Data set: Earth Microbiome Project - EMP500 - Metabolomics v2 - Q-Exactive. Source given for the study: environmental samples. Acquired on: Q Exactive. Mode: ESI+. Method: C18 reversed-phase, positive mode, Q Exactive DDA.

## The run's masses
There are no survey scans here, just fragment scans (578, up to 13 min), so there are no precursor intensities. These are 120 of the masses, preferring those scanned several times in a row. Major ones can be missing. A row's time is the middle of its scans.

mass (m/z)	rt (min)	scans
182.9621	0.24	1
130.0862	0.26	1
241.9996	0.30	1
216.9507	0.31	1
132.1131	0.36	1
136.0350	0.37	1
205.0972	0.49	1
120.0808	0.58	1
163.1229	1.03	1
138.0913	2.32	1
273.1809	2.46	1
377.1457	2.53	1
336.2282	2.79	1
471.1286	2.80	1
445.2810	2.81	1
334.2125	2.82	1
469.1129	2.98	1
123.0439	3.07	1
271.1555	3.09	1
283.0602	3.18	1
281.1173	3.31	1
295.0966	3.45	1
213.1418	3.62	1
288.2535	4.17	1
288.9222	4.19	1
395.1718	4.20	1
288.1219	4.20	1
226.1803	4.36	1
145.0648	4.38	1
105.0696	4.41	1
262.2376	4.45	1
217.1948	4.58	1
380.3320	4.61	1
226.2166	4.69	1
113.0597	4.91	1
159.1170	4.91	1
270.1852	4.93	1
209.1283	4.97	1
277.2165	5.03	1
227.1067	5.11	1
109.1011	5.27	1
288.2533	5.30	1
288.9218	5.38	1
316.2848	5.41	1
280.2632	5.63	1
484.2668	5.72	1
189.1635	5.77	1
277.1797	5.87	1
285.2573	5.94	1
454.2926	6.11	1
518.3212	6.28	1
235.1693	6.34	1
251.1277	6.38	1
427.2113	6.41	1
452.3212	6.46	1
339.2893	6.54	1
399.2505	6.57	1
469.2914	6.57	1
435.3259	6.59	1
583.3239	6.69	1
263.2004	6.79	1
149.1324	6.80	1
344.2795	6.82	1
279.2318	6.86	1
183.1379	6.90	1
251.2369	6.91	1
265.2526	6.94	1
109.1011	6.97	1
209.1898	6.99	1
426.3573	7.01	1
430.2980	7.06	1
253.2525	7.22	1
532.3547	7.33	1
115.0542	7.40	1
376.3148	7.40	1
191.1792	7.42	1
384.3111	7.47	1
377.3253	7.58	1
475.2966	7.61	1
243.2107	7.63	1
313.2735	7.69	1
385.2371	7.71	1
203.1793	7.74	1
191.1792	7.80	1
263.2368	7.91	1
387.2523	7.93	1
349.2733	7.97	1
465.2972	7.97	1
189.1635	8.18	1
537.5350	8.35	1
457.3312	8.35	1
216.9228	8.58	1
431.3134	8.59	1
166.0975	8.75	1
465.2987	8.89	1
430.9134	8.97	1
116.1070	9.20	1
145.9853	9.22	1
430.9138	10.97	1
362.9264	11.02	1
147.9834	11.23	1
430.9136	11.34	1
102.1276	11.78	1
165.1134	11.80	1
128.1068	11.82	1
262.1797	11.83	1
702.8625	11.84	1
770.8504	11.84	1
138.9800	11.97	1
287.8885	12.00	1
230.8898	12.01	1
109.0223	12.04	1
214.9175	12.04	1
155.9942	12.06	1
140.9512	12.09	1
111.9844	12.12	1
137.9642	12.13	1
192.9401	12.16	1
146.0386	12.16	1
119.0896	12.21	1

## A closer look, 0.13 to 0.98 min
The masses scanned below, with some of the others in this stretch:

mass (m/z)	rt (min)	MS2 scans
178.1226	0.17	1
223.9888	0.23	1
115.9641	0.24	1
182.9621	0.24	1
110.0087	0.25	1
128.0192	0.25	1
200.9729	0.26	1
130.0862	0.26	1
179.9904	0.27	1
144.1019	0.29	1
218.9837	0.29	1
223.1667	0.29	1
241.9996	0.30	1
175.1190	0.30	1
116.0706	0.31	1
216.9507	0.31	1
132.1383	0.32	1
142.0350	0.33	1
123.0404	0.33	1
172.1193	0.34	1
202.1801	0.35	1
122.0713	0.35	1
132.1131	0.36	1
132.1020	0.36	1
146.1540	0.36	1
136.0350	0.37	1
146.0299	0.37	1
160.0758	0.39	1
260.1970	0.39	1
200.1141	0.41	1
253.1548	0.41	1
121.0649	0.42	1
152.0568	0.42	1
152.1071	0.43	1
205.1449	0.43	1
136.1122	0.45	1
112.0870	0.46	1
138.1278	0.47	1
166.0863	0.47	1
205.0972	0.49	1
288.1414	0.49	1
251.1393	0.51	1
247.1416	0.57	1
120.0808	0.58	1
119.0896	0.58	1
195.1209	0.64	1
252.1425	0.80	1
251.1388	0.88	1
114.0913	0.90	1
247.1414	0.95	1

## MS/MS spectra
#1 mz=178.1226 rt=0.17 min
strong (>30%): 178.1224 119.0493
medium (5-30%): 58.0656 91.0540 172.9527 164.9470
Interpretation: The ion is C11H16NO+.
Peaks:
- 58.0656: C3H8N+
- 91.0540: C7H7+ loss of C4H9NO
- 119.0493: C8H7O+ loss of C3H9N
- 178.1224: precursor
Structure candidates for C11H16NO [M]+, most likely first:
- (3-formylphenyl)methyl-trimethylazanium, C[N+](C)(C)Cc1cccc(C=O)c1 (0.34)
- (2-formylphenyl)methyl-trimethylazanium, C[N+](C)(C)Cc1ccccc1C=O (0.27)
- trimethyl(phenacyl)azanium, C[N+](C)(C)CC(=O)c1ccccc1 (0.16)
- (4-formylphenyl)methyl-trimethylazanium, C[N+](C)(C)Cc1ccc(C=O)cc1 (0.04)
- other (0.19)

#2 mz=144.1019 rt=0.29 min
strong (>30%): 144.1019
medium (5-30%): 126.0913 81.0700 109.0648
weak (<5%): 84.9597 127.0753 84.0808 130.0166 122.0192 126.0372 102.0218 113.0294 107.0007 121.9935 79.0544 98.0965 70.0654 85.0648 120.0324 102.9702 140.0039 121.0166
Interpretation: The ion is C7H14NO2+.
Peaks:
- 70.0654: C4H8N+ loss of C3H6O2
- 79.0544: C6H7+
- 81.0700: C6H9+ loss of CH5NO2
- 84.0808: C5H10N+ loss of C2H4O2
- 85.0648: C5H9O+ loss of C2H5NO
- 98.0965: C6H12N+ loss of CH2O2
- 109.0648: C7H9O+ loss of H2O + NH3
- 126.0913: C7H12NO+ loss of H2O
- 127.0753: C7H11O2+ loss of NH3
- 144.1019: precursor

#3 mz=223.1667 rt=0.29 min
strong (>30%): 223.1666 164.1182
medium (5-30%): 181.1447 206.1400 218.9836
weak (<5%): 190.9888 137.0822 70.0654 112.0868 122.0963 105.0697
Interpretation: C10H19N6+; most likely C10H18N6 as [M+H]+. No structure assigned.
Peaks:
- 70.0654: C4H8N+
- 112.0868: C5H10N3+
- 137.0822: C6H9N4+ loss of C4H10N2
- 164.1182: C9H14N3+ loss of CH5N3
- 181.1447: C9H17N4+ loss of CH2N2
- 206.1400: C10H16N5+ loss of NH3
- 223.1666: precursor

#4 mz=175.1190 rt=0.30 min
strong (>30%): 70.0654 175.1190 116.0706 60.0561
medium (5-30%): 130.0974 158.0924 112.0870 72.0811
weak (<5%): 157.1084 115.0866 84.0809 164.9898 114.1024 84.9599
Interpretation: Level 2: Arginine | C6H14N4O2 | [M+H]+ | N=C(N)NCCCC(N)C(=O)O.
Peaks:
- 70.0654: C4H8N+
- 72.0811: C4H10N+
- 112.0870: C5H10N3+ loss of CH5NO2
- 114.1024: C5H12N3+ loss of CH3NO2
- 115.0866: C5H11N2O+ loss of CH4N2O
- 116.0706: C5H10NO2+ from *CCCC(N)C(=O)O
- 130.0974: C5H12N3O+ loss of CH3NO
- 157.1084: C6H13N4O+ loss of H2O
- 158.0924: C6H12N3O2+ loss of NH3
- 175.1190: precursor

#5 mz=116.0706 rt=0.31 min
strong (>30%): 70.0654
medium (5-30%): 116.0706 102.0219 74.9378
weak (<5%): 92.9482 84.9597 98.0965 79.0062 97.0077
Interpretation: The ion is C5H10NO2+. May be an in-source fragment.
Peaks:
- 70.0654: C4H8N+ loss of CH2O2
- 116.0706: precursor

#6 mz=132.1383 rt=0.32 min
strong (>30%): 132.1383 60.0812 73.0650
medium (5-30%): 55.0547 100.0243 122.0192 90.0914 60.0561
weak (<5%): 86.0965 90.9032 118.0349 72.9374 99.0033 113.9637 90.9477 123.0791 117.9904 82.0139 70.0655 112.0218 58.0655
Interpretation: The ion is C7H18NO+.
Peaks:
- 55.0547: C4H7+
- 60.0812: C3H10N+ loss of C4H8O
- 73.0650: C4H9O+ loss of C3H9N
- 86.0965: C5H12N+ loss of C2H6O
- 90.0914: C4H12NO+ loss of C3H6
- 132.1383: precursor
Structure candidates for C7H18NO [M]+, most likely first:
- 3-hydroxybutan-2-yl(trimethyl)azanium, CC(O)C(C)[N+](C)(C)C (0.08)
- 4-hydroxybutyl(trimethyl)azanium, C[N+](C)(C)CCCCO (0.08)
- 2-hydroxybutyl(trimethyl)azanium, CCC(O)C[N+](C)(C)C (0.07)
- other (0.77)

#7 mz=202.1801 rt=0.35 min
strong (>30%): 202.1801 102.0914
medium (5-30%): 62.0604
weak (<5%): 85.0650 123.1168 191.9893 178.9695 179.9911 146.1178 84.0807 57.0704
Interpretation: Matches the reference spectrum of 4-Hydroxy-1-(2-hydroxyethyl)-2,2,6,6-tetramethylpiperidine. Formula C11H23NO2, ion [M+H]+, structure CC1(C)CC(O)CC(C)(C)N1CCO.
Peaks:
- 62.0604: C2H8NO+
- 84.0807: C5H10N+ tetrahydropyridinium (piperidine type)
- 85.0650: C5H9O+
- 102.0914: C5H12NO+
- 123.1168: C9H15+
- 146.1178: C7H16NO2+ loss of C4H8
- 202.1801: precursor

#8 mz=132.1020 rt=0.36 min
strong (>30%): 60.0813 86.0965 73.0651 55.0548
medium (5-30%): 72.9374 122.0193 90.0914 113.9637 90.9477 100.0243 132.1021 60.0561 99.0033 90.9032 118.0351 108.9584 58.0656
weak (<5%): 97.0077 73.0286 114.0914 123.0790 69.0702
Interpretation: The ion is C6H14NO2+. May be an in-source fragment.
Peaks:
- 55.0548: C4H7+ loss of C2H7NO2
- 58.0656: C3H8N+ loss of C3H6O2
- 60.0813: C3H10N+ loss of C3H4O2
- 73.0651: C4H9O+ loss of C2H5NO
- 86.0965: C5H12N+ loss of CH2O2
- 90.0914: C4H12NO+ loss of C2H2O
- 132.1021: precursor

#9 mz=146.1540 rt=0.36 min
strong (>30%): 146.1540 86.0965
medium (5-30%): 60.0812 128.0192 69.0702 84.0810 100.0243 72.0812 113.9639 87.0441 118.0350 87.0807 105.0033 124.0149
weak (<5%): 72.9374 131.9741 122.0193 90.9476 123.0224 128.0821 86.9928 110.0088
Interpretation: The ion is C8H20NO+.
Peaks:
- 60.0812: C3H10N+ loss of C5H10O
- 69.0702: C5H9+
- 72.0812: C4H10N+ loss of C4H10O
- 84.0810: C5H10N+
- 86.0965: C5H12N+ loss of C3H8O
- 87.0807: C5H11O+ loss of C3H9N
- 146.1540: precursor
Structure candidates for C8H20NO [M]+, most likely first:
- 2-hydroxypentyl(trimethyl)azanium, CCCC(O)C[N+](C)(C)C (0.39)
- 5-hydroxypentyl(trimethyl)azanium, C[N+](C)(C)CCCCCO (0.19)
- (3-hydroxy-2-methylbutyl)-trimethylazanium, CC(O)C(C)C[N+](C)(C)C (0.05)
- other (0.37)

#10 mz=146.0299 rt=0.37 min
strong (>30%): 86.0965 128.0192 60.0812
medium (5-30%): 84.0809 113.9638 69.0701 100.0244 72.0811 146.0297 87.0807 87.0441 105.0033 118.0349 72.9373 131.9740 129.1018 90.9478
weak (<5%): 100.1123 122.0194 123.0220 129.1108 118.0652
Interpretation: Likely magnesium adduct ion: MgC3H8NO4+. This scan alone may not settle the call.

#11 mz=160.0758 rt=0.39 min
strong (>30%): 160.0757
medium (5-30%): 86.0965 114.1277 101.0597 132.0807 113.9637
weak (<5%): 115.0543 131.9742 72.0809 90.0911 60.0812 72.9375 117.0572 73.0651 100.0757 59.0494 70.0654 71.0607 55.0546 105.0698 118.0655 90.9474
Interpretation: The ion is C10H10NO+. This scan alone may not settle the call.

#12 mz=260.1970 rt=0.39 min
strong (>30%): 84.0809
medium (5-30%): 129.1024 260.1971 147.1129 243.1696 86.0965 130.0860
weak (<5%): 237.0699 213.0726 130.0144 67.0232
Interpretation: [M+H]+ of H-Lys-Leu-OH (C12H25N3O3); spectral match. CC(C)CC(NC(=O)C(N)CCCCN)C(=O)O No standard was run, so an isomer is possible.
Peaks:
- 84.0809: C5H10N+
- 86.0965: C5H12N+
- 129.1024: C6H13N2O+
- 130.0860: C6H12NO2+
- 147.1129: C6H15N2O2+
- 243.1696: C12H23N2O3+ loss of NH3
- 260.1971: precursor

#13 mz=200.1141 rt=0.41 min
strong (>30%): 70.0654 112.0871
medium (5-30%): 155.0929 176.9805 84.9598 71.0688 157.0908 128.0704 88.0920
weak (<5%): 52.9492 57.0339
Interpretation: Tentative composition C7H14N5O2+.
Peaks:
- 57.0339: C3H5O+
- 70.0654: C4H8N+
- 112.0871: C5H10N3+ loss of C2H4N2O2
- 155.0929: C6H11N4O+ loss of CH3NO
Structure candidates for C7H13N5O2 [M+H]+, most likely first:
- CN1C(=O)C(NC(=N)N)=NCC1CO (0.08)
- CN1CCC(O)C(O)(c2nn[nH]n2)C1 (in silico) (0.06)
- other (0.86)

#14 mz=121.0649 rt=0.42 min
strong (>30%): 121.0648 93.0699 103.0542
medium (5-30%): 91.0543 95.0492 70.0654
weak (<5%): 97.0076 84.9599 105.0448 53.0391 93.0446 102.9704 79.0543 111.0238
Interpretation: Formula only (level 4): ion C8H9O+; adduct uncertain.
Peaks:
- 53.0391: C4H5+ loss of C4H4O
- 91.0543: C7H7+ loss of CH2O
- 93.0699: C7H9+ loss of CO
- 95.0492: C6H7O+ loss of C2H2
- 103.0542: C8H7+ loss of H2O
- 121.0648: precursor

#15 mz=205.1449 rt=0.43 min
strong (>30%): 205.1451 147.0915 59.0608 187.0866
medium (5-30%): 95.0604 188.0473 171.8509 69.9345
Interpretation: Small ions: 147.0915 C9H11N2+, 95.0604 C5H7N2+, 59.0608 C2H7N2+.

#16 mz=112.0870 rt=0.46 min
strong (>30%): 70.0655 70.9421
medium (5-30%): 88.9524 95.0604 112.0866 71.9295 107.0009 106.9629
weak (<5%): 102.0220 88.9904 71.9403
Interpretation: The ion is C5H10N3+.
Peaks:
- 70.0655: C4H8N+ loss of CH2N2
- 95.0604: C5H7N2+ loss of NH3
- 112.0866: precursor
Structure candidates for C5H9N3 [M+H]+, most likely first:
- 2,5-dihydropyrrole-1-carboximidamide, N=C(N)N1CC=CC1 (0.29)
- pyrrolidin-2-ylcyanamide, N#CNC1CCCN1 (0.17)
- other (0.54)

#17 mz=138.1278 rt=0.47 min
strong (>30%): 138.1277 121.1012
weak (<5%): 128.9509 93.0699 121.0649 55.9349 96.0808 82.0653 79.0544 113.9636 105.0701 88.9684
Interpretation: The ion is C9H16N+.
Peaks:
- 82.0653: C5H8N+ loss of C4H8
- 93.0699: C7H9+ loss of C2H7N
- 96.0808: C6H10N+ loss of C3H6
- 121.1012: C9H13+ loss of NH3
- 138.1277: precursor

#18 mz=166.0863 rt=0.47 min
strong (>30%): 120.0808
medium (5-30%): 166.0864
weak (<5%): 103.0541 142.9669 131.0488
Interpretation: The ion is C9H12NO2+.
Peaks:
- 103.0541: C8H7+ loss of CH5NO2
- 120.0808: C8H10N+ loss of CH2O2
- 166.0864: precursor

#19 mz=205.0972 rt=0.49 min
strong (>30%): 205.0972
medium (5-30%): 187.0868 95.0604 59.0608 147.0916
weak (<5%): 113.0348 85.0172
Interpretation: C11H13N2O2+; most likely C11H12N2O2 as [M+H]+. No structure assigned.
Peaks:
- 59.0608: C2H7N2+
- 95.0604: C5H7N2+
- 113.0348: C4H5N2O2+ loss of C7H8
- 147.0916: C9H11N2+ loss of C2H2O2
- 187.0868: C11H11N2O+ loss of H2O
- 205.0972: precursor

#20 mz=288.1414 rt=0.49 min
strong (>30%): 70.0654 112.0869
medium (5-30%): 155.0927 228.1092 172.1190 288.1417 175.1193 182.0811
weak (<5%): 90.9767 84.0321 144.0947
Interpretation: Small ions: 172.1190 C6H14N5O+, 155.0927 C6H11N4O+, 112.0869 C5H10N3+, 70.0654 C4H8N+. Often a marker: 70.0654 (proline immonium); isomers are possible.

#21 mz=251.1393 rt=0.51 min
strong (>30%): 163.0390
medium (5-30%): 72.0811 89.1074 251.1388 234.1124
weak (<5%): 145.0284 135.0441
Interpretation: Level 3: C13H18N2O3 | [M+H]+ | Caffeoyl putrescin or isomer | Oc1cc(C=CC(=O)NCCCCN)ccc1O.
Peaks:
- 72.0811: C4H10N+
- 89.1074: C4H13N2+
- 135.0441: C8H7O2+
- 163.0390: C9H7O3+ loss of C4H12N2
- 234.1124: C13H16NO3+ loss of NH3
- 251.1388: precursor

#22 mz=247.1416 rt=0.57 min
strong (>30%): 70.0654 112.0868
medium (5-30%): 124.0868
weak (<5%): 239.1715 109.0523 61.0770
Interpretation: The ion is C12H20N2NaO2+. Another ion of the same compound would help confirm this.
Peaks:
- 70.0654: C4H8N+

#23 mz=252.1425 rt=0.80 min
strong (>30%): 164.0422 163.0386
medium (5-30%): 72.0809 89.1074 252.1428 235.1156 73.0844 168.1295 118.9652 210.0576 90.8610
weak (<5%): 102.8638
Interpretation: Neutral losses: NH3 to 235.1156. Small ions: 89.1074 C4H13N2+, 72.0809 C4H10N+.

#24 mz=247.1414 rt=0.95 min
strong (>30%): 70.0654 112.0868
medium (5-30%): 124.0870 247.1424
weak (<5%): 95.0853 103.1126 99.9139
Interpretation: Small ions: 124.0870 C6H10N3+, 112.0868 C5H10N3+, 70.0654 C4H8N+. Often a marker: 70.0654 (proline immonium); isomers are possible.

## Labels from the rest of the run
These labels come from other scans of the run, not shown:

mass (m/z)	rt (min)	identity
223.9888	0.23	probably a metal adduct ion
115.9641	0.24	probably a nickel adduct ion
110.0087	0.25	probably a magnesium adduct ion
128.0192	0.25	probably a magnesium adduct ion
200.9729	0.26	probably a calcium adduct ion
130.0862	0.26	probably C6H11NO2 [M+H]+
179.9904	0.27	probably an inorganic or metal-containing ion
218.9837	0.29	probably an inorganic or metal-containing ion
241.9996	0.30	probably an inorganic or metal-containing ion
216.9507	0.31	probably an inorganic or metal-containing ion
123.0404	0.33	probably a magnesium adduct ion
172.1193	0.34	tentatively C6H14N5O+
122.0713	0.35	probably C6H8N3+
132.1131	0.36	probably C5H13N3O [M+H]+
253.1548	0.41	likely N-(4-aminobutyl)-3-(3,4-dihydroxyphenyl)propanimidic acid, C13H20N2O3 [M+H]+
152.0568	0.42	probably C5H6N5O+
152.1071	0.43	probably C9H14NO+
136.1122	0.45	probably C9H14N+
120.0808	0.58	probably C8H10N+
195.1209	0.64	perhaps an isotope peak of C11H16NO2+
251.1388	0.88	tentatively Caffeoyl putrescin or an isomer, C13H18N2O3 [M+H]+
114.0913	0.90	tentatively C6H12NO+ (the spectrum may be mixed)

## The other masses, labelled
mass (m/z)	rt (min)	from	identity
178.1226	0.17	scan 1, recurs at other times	C11H16NO+ (perhaps background, or a peak's tail)
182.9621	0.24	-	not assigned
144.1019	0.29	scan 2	C7H14NO2+
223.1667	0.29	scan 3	probably C10H18N6 [M+H]+
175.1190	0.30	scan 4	putatively Arginine, C6H14N4O2 [M+H]+
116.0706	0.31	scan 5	C5H10NO2+
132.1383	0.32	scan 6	C7H18NO+
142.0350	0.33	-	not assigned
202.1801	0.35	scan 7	putatively 4-Hydroxy-1-(2-hydroxyethyl)-2,2,6,6-tetramethylpiperidine, C11H23NO2 [M+H]+, usually a lab contaminant
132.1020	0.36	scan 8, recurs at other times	C6H14NO2+ (perhaps background, or a peak's tail)
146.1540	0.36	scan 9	C8H20NO+
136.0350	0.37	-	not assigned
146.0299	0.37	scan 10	probably a magnesium adduct ion
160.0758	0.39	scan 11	probably C10H10NO+
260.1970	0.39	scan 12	putatively H-Lys-Leu-OH or an isomer, C12H25N3O3 [M+H]+
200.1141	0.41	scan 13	tentatively C7H14N5O2+
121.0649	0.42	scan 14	C8H9O+
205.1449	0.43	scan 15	not assigned
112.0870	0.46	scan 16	C5H10N3+
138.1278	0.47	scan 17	C9H16N+
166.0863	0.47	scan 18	C9H12NO2+
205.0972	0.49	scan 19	probably C11H12N2O2 [M+H]+
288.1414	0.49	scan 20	not assigned
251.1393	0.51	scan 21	tentatively Caffeoyl putrescin or an isomer, C13H18N2O3 [M+H]+
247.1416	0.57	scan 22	probably C12H20N2NaO2+
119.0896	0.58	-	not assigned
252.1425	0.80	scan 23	not assigned
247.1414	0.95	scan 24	not assigned